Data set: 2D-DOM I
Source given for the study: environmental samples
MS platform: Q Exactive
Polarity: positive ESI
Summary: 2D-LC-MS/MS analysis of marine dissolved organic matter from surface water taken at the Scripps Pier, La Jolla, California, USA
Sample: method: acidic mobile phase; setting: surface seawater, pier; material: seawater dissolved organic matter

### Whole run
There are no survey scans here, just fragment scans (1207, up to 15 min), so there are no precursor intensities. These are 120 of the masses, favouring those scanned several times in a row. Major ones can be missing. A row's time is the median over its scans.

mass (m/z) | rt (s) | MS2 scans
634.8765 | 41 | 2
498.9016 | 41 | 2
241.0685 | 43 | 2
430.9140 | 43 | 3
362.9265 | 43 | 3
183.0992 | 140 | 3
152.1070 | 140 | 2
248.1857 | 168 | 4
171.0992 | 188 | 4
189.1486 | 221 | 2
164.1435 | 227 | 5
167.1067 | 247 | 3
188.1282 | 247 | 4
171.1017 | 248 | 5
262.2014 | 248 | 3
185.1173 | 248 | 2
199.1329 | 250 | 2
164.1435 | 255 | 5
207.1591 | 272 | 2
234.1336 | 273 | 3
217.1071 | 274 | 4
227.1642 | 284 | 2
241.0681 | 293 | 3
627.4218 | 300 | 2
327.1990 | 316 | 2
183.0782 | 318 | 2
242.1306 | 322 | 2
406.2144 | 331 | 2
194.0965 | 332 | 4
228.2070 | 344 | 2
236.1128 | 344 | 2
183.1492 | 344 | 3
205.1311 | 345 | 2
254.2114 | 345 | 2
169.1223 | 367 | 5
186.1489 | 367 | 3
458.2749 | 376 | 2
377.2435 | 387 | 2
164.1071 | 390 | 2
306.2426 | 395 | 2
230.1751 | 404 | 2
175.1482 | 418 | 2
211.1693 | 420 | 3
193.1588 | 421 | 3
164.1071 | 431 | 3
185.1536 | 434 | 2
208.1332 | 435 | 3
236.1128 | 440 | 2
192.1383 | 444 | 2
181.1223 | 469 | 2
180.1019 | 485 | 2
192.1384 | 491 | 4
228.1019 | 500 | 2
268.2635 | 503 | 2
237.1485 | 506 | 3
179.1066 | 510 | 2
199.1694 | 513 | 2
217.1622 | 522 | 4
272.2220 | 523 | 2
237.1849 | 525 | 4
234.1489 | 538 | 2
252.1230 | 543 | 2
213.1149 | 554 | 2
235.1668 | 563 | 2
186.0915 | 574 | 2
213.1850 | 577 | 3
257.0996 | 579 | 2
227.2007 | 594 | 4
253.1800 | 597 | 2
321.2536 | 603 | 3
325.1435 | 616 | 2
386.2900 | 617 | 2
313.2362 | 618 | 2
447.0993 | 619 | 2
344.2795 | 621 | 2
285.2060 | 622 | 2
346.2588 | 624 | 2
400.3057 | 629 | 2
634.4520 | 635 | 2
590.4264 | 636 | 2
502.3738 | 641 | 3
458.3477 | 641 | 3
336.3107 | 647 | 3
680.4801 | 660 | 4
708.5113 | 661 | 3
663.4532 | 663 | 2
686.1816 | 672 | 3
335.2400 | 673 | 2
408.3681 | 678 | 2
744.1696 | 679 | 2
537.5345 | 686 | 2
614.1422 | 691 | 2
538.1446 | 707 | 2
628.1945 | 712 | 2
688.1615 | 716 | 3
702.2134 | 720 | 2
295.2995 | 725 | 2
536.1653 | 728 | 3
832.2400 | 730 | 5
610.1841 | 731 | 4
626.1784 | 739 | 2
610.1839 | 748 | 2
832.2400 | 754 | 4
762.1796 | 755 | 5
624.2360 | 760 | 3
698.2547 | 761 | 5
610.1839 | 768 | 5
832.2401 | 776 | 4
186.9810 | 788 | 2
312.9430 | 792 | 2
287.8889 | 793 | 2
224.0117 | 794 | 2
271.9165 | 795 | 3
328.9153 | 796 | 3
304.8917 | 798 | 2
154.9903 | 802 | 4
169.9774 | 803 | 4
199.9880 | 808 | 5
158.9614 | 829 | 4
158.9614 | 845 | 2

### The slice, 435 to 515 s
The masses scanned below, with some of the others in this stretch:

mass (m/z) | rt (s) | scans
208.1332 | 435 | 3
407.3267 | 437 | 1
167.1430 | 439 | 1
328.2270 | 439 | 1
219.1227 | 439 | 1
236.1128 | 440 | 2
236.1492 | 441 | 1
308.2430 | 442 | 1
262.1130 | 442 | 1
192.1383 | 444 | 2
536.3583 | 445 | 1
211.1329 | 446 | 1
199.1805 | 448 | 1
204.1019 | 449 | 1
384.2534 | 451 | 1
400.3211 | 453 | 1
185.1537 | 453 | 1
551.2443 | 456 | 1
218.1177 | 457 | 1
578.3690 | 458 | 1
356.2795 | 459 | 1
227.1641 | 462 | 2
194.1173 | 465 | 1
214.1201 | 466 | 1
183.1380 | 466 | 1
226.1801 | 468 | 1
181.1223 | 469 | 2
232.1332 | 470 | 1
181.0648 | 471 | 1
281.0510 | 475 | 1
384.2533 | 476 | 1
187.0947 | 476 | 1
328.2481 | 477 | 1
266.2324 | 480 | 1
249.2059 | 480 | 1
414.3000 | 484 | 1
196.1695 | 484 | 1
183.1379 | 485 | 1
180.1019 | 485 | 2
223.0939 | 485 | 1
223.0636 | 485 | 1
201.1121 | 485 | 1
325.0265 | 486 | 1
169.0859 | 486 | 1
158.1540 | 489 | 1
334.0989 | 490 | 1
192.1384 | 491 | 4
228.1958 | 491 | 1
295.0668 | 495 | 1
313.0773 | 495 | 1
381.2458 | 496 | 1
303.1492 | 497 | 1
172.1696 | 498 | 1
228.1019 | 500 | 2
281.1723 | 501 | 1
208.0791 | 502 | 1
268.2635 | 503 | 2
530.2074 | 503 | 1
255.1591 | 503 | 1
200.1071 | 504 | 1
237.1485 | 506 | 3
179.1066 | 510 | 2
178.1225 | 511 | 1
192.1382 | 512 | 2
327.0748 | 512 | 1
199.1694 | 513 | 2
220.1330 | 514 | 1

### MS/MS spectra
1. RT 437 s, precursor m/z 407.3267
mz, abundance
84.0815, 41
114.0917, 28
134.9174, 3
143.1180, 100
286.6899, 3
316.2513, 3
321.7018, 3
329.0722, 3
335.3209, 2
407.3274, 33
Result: Tentative composition C24H43N2O3+.
Fragment ions:
- 407.3274 C24H43N2O3+ precursor
- 143.1180 C7H15N2O+
- 114.0917 C6H12NO+
- 84.0815 C5H10N+

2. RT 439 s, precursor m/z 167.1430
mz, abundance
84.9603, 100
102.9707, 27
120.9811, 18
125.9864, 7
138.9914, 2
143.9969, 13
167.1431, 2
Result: Ion formula C11H19O+; adduct and structure open. This ion alone may not settle the call. Much of the strong signal is not assigned to this ion.

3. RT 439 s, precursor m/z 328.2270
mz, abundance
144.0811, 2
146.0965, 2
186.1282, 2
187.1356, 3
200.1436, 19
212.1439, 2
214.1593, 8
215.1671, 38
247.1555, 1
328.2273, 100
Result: Ion formula C21H30NO2+; adduct and structure open.
Fragment ions:
- 328.2273 C21H30NO2+ precursor
- 215.1671 C15H21N+•
- 214.1593 C15H20N+
- 212.1439 C15H18N+
- 200.1436 C14H18N+
- 186.1282 C13H16N+
- 146.0965 C10H12N+
- 144.0811 C10H10N+

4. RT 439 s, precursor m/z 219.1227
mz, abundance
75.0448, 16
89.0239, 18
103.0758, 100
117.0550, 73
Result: Likely formula C10H18O5 ([M+H]+, ion C10H19O5+).
Fragment ions:
- 117.0550 C5H9O3+
- 103.0758 C5H11O2+
- 89.0239 C3H5O3+
- 75.0448 C3H7O2+
Chance of each structure for C10H18O5 [M+H]+:
- diethyl 2-ethoxy-2-methylpropanedioate, CCOC(=O)C(C)(OCC)C(=O)OCC: 8%
- ethyl 4,4-diethoxy-2-oxobutanoate, CCOC(=O)C(=O)CC(OCC)OCC: 7%
- ethyl 4,4-diethoxy-3-oxobutanoate, CCOC(=O)CC(=O)C(OCC)OCC: 4%
- not listed: 81%

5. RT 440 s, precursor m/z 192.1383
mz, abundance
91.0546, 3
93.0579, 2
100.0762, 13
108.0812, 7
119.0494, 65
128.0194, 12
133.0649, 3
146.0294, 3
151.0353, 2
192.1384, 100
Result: Likely DEET, CCN(CC)C(=O)c1cccc(C)c1 or a close isomer (C12H17NO, [M+H]+). Likely class: Benzene and substituted derivatives.
Fragment ions:
- 192.1384 C12H18NO+ precursor
- 133.0649 C9H9O+
- 119.0494 C8H7O+
- 108.0812 C7H10N+
- 100.0762 C5H10NO+
Chance of each structure for C12H17NO [M+H]+:
- DEET, CCN(CC)C(=O)c1cccc(C)c1: 44%
- N,N-diethyl-4-methylbenzamide, CCN(CC)C(=O)c1ccc(C)cc1: 4%
- not listed: 52%

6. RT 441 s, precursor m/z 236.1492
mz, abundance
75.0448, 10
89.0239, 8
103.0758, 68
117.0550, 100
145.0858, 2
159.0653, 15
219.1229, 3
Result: Comes out with scan 4, and the two masses fit one molecule, C10H18O5, as [M+H]+ there and [M+NH4]+ here. So this ion is probably C10H22NO5+.
Fragment ions:
- 159.0653 C7H11O4+
- 117.0550 C5H9O3+
- 103.0758 C5H11O2+
- 89.0239 C3H5O3+
- 75.0448 C3H7O2+

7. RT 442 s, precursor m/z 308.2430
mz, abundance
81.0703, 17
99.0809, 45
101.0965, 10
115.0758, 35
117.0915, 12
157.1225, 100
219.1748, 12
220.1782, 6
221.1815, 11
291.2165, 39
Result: Likely formula C15H30O5 ([M+NH4]+, ion C15H34NO5+).
Fragment ions:
- 291.2165 C15H31O5+
- 219.1748 C15H23O+
- 157.1225 C9H17O2+
- 117.0915 C6H13O2+
- 115.0758 C6H11O2+
- 101.0965 C6H13O+
- 99.0809 C6H11O+
- 81.0703 C6H9+

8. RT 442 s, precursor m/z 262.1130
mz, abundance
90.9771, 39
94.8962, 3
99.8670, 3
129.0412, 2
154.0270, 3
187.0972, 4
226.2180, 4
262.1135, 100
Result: Tentative composition C13H18NaO4+. What was isolated is the M+1 isotope of that ion.

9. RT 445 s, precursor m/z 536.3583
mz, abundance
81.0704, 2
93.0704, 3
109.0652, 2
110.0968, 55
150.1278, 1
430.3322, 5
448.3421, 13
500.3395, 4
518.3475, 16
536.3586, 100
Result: Ion formula C30H50NO7+; adduct and structure open.
Fragment ions:
- 536.3586 C30H50NO7+ precursor
- 518.3475 C30H48NO6+
- 500.3395 C30H46NO5+
- 448.3421 C27H46NO4+
- 430.3322 C27H44NO3+
- 110.0968 C7H12N+
- 93.0704 C7H9+

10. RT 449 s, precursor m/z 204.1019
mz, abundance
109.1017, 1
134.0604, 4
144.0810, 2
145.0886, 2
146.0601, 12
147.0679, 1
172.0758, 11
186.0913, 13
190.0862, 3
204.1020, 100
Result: Ion formula C12H14NO2+; adduct and structure open.
Fragment ions:
- 204.1020 C12H14NO2+ precursor
- 190.0862 C11H12NO2+
- 186.0913 C12H12NO+
- 172.0758 C11H10NO+
- 146.0601 C9H8NO+
- 145.0886 C10H11N+•
- 144.0810 C10H10N+
- 134.0604 C8H8NO+
Chance of each structure for C12H13NO2 [M+H]+:
- 4-(5-hydroxy-1H-indol-3-yl)butan-2-one, CC(=O)CCc1c[nH]c2ccc(O)cc12: 46%
- not listed: 54%

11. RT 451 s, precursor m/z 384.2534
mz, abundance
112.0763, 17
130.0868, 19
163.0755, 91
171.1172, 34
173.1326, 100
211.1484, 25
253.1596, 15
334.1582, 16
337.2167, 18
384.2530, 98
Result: Ion formula C24H34NO3+; adduct and structure open.
Fragment ions:
- 384.2530 C24H34NO3+ precursor
- 337.2167 C23H29O2+
- 253.1596 C18H21O+
- 211.1484 C16H19+
- 173.1326 C13H17+
- 171.1172 C13H15+
- 163.0755 C10H11O2+
- 130.0868 C6H12NO2+
- 112.0763 C6H10NO+

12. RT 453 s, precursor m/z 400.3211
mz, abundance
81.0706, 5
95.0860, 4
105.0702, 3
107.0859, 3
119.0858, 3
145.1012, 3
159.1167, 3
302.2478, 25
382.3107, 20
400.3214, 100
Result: Ion formula C26H42NO2+; adduct and structure open.
Fragment ions:
- 400.3214 C26H42NO2+ precursor
- 382.3107 C26H40NO+
- 302.2478 C20H32NO+
- 159.1167 C12H15+
- 145.1012 C11H13+
- 119.0858 C9H11+
- 107.0859 C8H11+
- 105.0702 C8H9+
- 95.0860 C7H11+
- 81.0706 C6H9+

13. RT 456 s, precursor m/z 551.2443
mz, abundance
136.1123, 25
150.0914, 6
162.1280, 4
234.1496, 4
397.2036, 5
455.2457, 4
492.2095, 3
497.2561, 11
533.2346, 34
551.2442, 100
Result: Neutral losses: H2O to 533.2346. Small ions: 162.1280 C11H16N+, 150.0914 C9H12NO+, 136.1123 C9H14N+. Ranked ion formulas (unconfirmed): C29H41Cl2N2O4+ 0.11.

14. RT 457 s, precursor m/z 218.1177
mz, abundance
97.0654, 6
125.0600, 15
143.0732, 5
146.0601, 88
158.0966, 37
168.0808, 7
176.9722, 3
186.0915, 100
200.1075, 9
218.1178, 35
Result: Likely formula C13H15NO2 ([M+H]+, ion C13H16NO2+).
Fragment ions:
- 218.1178 C13H16NO2+ precursor
- 200.1075 C13H14NO+
- 186.0915 C12H12NO+
- 168.0808 C12H10N+
- 158.0966 C11H12N+
- 146.0601 C9H8NO+
- 125.0600 C7H9O2+
- 97.0654 C6H9O+

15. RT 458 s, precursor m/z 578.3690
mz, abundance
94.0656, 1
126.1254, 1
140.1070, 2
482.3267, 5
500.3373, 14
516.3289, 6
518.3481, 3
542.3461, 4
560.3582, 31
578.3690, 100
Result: Tentative composition C32H52NO8+.
Fragment ions:
- 578.3690 C32H52NO8+ precursor
- 560.3582 C32H50NO7+
- 518.3481 C30H48NO6+
- 500.3373 C30H46NO5+
- 482.3267 C30H44NO4+
- 140.1070 C8H14NO+
- 94.0656 C6H8N+

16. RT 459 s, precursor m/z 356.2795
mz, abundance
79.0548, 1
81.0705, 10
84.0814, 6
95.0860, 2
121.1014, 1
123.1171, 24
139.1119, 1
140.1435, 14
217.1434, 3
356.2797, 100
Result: Ion formula C20H38NO4+; adduct and structure open. Likely class: Fatty Acyls.
Fragment ions:
- 356.2797 C20H38NO4+ precursor
- 217.1434 C11H21O4+
- 140.1435 C9H18N+
- 139.1119 C9H15O+
- 123.1171 C9H15+
- 95.0860 C7H11+
- 84.0814 C5H10N+
- 81.0705 C6H9+

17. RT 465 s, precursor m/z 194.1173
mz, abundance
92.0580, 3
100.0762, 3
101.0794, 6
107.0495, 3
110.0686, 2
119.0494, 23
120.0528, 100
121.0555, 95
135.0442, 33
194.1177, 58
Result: Tentative composition C11H16NO2+.

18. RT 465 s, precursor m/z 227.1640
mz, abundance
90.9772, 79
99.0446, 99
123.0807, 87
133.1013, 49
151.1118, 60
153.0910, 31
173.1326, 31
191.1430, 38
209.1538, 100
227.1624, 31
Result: Ion formula C13H23O3+; adduct and structure open.
Fragment ions:
- 227.1624 C13H23O3+ precursor
- 209.1538 C13H21O2+
- 191.1430 C13H19O+
- 173.1326 C13H17+
- 153.0910 C9H13O2+
- 151.1118 C10H15O+
- 133.1013 C10H13+
- 123.0807 C8H11O+
- 99.0446 C5H7O2+

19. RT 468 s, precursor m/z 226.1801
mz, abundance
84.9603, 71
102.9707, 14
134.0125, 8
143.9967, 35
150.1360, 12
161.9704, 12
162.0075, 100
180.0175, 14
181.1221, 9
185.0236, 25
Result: Ion formula C13H24NO2+; adduct and structure open. This scan alone may not settle the call. Much of the strong signal is not assigned to this ion.

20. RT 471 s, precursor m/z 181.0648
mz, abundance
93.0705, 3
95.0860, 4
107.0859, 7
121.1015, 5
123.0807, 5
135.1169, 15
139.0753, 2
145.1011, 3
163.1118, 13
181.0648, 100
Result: Tentative composition C13H9O+. The call may need more than this one scan.

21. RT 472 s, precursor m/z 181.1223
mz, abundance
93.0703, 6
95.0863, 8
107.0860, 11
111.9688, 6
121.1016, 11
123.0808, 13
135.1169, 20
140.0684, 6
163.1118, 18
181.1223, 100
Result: [M+H]+ of C11H16O2, probably Dihydroactinidiolide, CC1(C)CCCC2(C)OC(=O)C=C12. Likely class: Benzofurans.
Fragment ions:
- 181.1223 C11H17O2+ precursor
- 163.1118 C11H15O+
- 135.1169 C10H15+
- 123.0808 C8H11O+
- 121.1016 C9H13+
- 107.0860 C8H11+
- 95.0863 C7H11+
- 93.0703 C7H9+
Chance of each structure for C11H16O2 [M+H]+:
- Dihydroactinidiolide, CC1(C)CCCC2(C)OC(=O)C=C12: 80%
- not listed: 20%

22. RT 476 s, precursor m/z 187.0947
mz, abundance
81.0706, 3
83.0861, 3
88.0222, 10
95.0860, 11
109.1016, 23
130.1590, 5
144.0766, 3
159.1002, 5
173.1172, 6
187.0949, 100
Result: Neutral losses: CO to 159.1002. Small ions: 144.0766 C5H10N3O2+.

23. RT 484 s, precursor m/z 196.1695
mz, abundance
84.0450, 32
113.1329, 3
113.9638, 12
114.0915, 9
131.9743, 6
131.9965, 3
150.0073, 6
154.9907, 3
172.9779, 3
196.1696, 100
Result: Likely formula C12H21NO ([M+H]+, ion C12H22NO+).
Fragment ions:
- 196.1696 C12H22NO+ precursor
- 114.0915 C6H12NO+
- 113.1329 C8H17+
- 84.0450 C4H6NO+

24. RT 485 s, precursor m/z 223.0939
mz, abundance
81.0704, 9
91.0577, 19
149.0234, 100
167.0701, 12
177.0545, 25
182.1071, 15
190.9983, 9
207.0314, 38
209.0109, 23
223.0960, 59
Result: Ion formula C10H16NaO4+; adduct and structure open. This ion alone may not settle the call.

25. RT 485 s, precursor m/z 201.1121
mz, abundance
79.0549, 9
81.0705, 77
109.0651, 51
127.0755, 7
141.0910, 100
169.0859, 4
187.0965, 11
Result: Ion formula C10H17O4+; adduct and structure open.
Fragment ions:
- 187.0965 C9H15O4+
- 141.0910 C8H13O2+
- 127.0755 C7H11O2+
- 109.0651 C7H9O+
- 81.0705 C6H9+
- 79.0549 C6H7+

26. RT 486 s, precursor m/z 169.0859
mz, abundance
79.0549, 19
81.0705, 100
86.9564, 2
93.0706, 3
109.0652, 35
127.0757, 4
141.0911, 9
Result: Ion formula C9H13O3+; adduct and structure open.
Fragment ions:
- 141.0911 C8H13O2+
- 109.0652 C7H9O+
- 81.0705 C6H9+
- 79.0549 C6H7+

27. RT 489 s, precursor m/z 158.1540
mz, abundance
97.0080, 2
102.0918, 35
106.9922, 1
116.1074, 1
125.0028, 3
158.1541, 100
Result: Likely formula C9H19NO ([M+H]+, ion C9H20NO+).
Fragment ions:
- 158.1541 C9H20NO+ precursor
- 102.0918 C5H12NO+

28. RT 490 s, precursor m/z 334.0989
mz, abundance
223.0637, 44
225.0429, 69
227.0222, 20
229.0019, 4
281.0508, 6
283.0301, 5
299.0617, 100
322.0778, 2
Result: Reads as siloxane background ion.

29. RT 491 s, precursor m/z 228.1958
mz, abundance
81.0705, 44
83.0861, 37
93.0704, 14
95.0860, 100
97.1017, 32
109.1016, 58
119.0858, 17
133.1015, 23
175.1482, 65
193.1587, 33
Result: Ion formula C13H26NO2+; adduct and structure open. Likely class: Fatty Acyls.
Fragment ions:
- 193.1587 C13H21O+
- 175.1482 C13H19+
- 133.1015 C10H13+
- 119.0858 C9H11+
- 109.1016 C8H13+
- 97.1017 C7H13+
- 95.0860 C7H11+
- 93.0704 C7H9+
- 83.0861 C6H11+
- 81.0705 C6H9+

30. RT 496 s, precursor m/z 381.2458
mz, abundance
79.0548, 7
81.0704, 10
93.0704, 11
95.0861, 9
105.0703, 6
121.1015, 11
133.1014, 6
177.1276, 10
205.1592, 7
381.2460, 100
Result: Ranked ion formulas (unconfirmed): C22H37O3S+ 0.66. Assuming C22H37O3S+: assigned ions: 205.1592 C14H21O+, 177.1276 C12H17O+, 133.1014 C10H13+, 121.1015 C9H13+, 105.0703 C8H9+, 95.0861 C7H11+, 93.0704 C7H9+, 81.0704 C6H9+, 79.0548 C6H7+.

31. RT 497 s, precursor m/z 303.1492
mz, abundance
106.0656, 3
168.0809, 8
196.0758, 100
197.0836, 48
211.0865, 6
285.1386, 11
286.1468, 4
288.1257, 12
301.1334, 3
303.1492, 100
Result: Likely formula C20H18N2O ([M+H]+, ion C20H19N2O+).
Fragment ions:
- 303.1492 C20H19N2O+ precursor
- 288.1257 C19H16N2O+•
- 285.1386 C20H17N2+
- 211.0865 C13H11N2O+
- 197.0836 C13H11NO+•
- 196.0758 C13H10NO+
- 168.0809 C12H10N+

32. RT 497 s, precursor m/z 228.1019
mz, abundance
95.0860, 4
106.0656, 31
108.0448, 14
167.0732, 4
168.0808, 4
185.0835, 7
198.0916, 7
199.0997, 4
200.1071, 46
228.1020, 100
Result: Ion formula C14H14NO2+; adduct and structure open.
Fragment ions:
- 228.1020 C14H14NO2+ precursor
- 200.1071 C13H14NO+
- 198.0916 C13H12NO+
- 185.0835 C12H11NO+•
- 168.0808 C12H10N+
- 108.0448 C6H6NO+
- 106.0656 C7H8N+

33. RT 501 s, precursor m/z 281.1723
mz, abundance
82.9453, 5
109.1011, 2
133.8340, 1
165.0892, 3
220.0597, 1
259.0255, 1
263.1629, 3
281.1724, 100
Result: Tentative composition C14H26NaO4+.

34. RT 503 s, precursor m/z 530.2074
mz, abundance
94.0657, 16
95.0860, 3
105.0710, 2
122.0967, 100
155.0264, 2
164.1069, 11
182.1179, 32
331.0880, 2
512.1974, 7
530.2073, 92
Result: Small ions: 122.0967 C8H12N+, 94.0657 C6H8N+.

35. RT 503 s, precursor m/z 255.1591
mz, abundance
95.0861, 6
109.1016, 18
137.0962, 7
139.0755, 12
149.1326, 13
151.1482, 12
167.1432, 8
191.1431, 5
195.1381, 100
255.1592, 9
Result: Ion formula C14H23O4+; adduct and structure open.
Fragment ions:
- 255.1592 C14H23O4+ precursor
- 195.1381 C12H19O2+
- 191.1431 C13H19O+
- 167.1432 C11H19O+
- 151.1482 C11H19+
- 149.1326 C11H17+
- 139.0755 C8H11O2+
- 137.0962 C9H13O+
- 109.1016 C8H13+
- 95.0861 C7H11+

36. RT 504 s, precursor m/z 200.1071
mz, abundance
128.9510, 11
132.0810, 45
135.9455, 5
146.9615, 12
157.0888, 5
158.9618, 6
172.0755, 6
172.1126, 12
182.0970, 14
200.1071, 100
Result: Ion formula C13H14NO+; adduct and structure open. May be an in-source fragment.
Fragment ions:
- 200.1071 C13H14NO+ precursor
- 182.0970 C13H12N+
- 172.1126 C12H14N+
- 172.0755 C11H10NO+
- 157.0888 C11H11N+•
- 132.0810 C9H10N+

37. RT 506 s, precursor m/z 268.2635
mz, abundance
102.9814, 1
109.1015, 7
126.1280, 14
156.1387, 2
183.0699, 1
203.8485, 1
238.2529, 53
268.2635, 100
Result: Ion formula C17H34NO+; adduct and structure open.
Fragment ions:
- 268.2635 C17H34NO+ precursor
- 238.2529 C16H32N+
- 126.1280 C8H16N+
- 109.1015 C8H13+

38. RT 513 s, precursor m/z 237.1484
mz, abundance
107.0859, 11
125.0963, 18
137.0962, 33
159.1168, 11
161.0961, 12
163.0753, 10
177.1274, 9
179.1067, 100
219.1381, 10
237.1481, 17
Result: Ion formula C14H21O3+; adduct and structure open.
Fragment ions:
- 237.1481 C14H21O3+ precursor
- 219.1381 C14H19O2+
- 179.1067 C11H15O2+
- 177.1274 C12H17O+
- 163.0753 C10H11O2+
- 161.0961 C11H13O+
- 159.1168 C12H15+
- 137.0962 C9H13O+
- 125.0963 C8H13O+
- 107.0859 C8H11+

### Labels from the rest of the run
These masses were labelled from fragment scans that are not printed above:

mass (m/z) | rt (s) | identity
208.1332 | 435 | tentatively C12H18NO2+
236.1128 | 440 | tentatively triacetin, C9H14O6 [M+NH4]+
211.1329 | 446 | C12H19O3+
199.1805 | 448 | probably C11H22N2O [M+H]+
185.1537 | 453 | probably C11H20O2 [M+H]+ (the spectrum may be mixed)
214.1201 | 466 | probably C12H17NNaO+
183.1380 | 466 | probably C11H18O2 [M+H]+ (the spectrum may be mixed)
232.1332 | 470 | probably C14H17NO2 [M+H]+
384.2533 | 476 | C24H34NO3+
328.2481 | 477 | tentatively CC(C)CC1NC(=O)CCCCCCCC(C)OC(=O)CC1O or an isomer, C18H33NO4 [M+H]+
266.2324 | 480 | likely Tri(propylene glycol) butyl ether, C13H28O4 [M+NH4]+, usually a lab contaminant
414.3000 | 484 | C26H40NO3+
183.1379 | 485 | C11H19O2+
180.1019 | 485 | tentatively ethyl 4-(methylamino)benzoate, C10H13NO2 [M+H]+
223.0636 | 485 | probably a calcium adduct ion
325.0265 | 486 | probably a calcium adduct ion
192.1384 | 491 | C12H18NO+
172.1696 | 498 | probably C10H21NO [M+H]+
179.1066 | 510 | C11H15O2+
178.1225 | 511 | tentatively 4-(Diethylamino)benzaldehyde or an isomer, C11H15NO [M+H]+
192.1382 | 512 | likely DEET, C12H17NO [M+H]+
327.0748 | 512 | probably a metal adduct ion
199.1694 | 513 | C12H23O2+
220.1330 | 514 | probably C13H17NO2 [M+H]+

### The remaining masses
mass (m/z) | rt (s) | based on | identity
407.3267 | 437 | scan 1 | tentatively C24H43N2O3+
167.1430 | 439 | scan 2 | probably C11H19O+ (the spectrum may be mixed)
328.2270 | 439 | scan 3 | C21H30NO2+
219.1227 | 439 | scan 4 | probably C10H18O5 [M+H]+
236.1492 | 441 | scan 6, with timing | probably [M+NH4]+ of the molecule that gives 219.1227 (C10H18O5)
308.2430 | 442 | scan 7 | probably C15H30O5 [M+NH4]+
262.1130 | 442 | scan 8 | perhaps an isotope peak of C13H18NaO4+
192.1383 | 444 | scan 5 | likely DEET or an isomer, C12H17NO [M+H]+
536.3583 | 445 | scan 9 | C30H50NO7+
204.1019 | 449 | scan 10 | C12H14NO2+
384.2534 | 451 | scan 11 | C24H34NO3+
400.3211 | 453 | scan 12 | C26H42NO2+
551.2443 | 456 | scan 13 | unknown
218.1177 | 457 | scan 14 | probably C13H15NO2 [M+H]+
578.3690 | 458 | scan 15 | tentatively C32H52NO8+
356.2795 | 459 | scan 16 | C20H38NO4+
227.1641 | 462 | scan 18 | C13H23O3+
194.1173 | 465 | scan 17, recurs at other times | tentatively C11H16NO2+ (perhaps background, or a peak's tail)
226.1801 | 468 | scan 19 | probably C13H24NO2+ (the spectrum may be mixed)
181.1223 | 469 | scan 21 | likely Dihydroactinidiolide, C11H16O2 [M+H]+
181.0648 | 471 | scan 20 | tentatively C13H9O+
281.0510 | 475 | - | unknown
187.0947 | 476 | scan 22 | unknown
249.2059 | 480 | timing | probably [M+H]+ of the molecule that gives 266.2324 (likely Tri(propylene glycol) butyl ether), usually a lab contaminant
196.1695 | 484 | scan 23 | probably C12H21NO [M+H]+
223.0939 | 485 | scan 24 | probably C10H16NaO4+
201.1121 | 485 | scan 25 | C10H17O4+
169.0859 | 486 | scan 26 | C9H13O3+
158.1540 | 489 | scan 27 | probably C9H19NO [M+H]+
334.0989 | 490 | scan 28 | probably a siloxane background ion
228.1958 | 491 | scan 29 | C13H26NO2+
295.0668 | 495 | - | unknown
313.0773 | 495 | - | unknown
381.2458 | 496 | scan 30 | unknown
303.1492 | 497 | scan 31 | probably C20H18N2O [M+H]+
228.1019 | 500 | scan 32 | C14H14NO2+
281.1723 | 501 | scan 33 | tentatively C14H26NaO4+
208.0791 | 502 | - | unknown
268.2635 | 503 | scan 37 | C17H34NO+
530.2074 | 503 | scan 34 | unknown
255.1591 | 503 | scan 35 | C14H23O4+
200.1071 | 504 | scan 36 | probably C13H14NO+
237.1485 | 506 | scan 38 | C14H21O3+

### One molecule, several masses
- At 439 s, 2 masses probably come from one molecule, C10H18O5: 219.1227 [M+H]+ and 236.1492 [M+NH4]+.
- At 480 s, 2 masses probably come from one molecule, likely Tri(propylene glycol) butyl ether (C13H28O4), usually a lab contaminant: 266.2324 [M+NH4]+ and 249.2059 [M+H]+.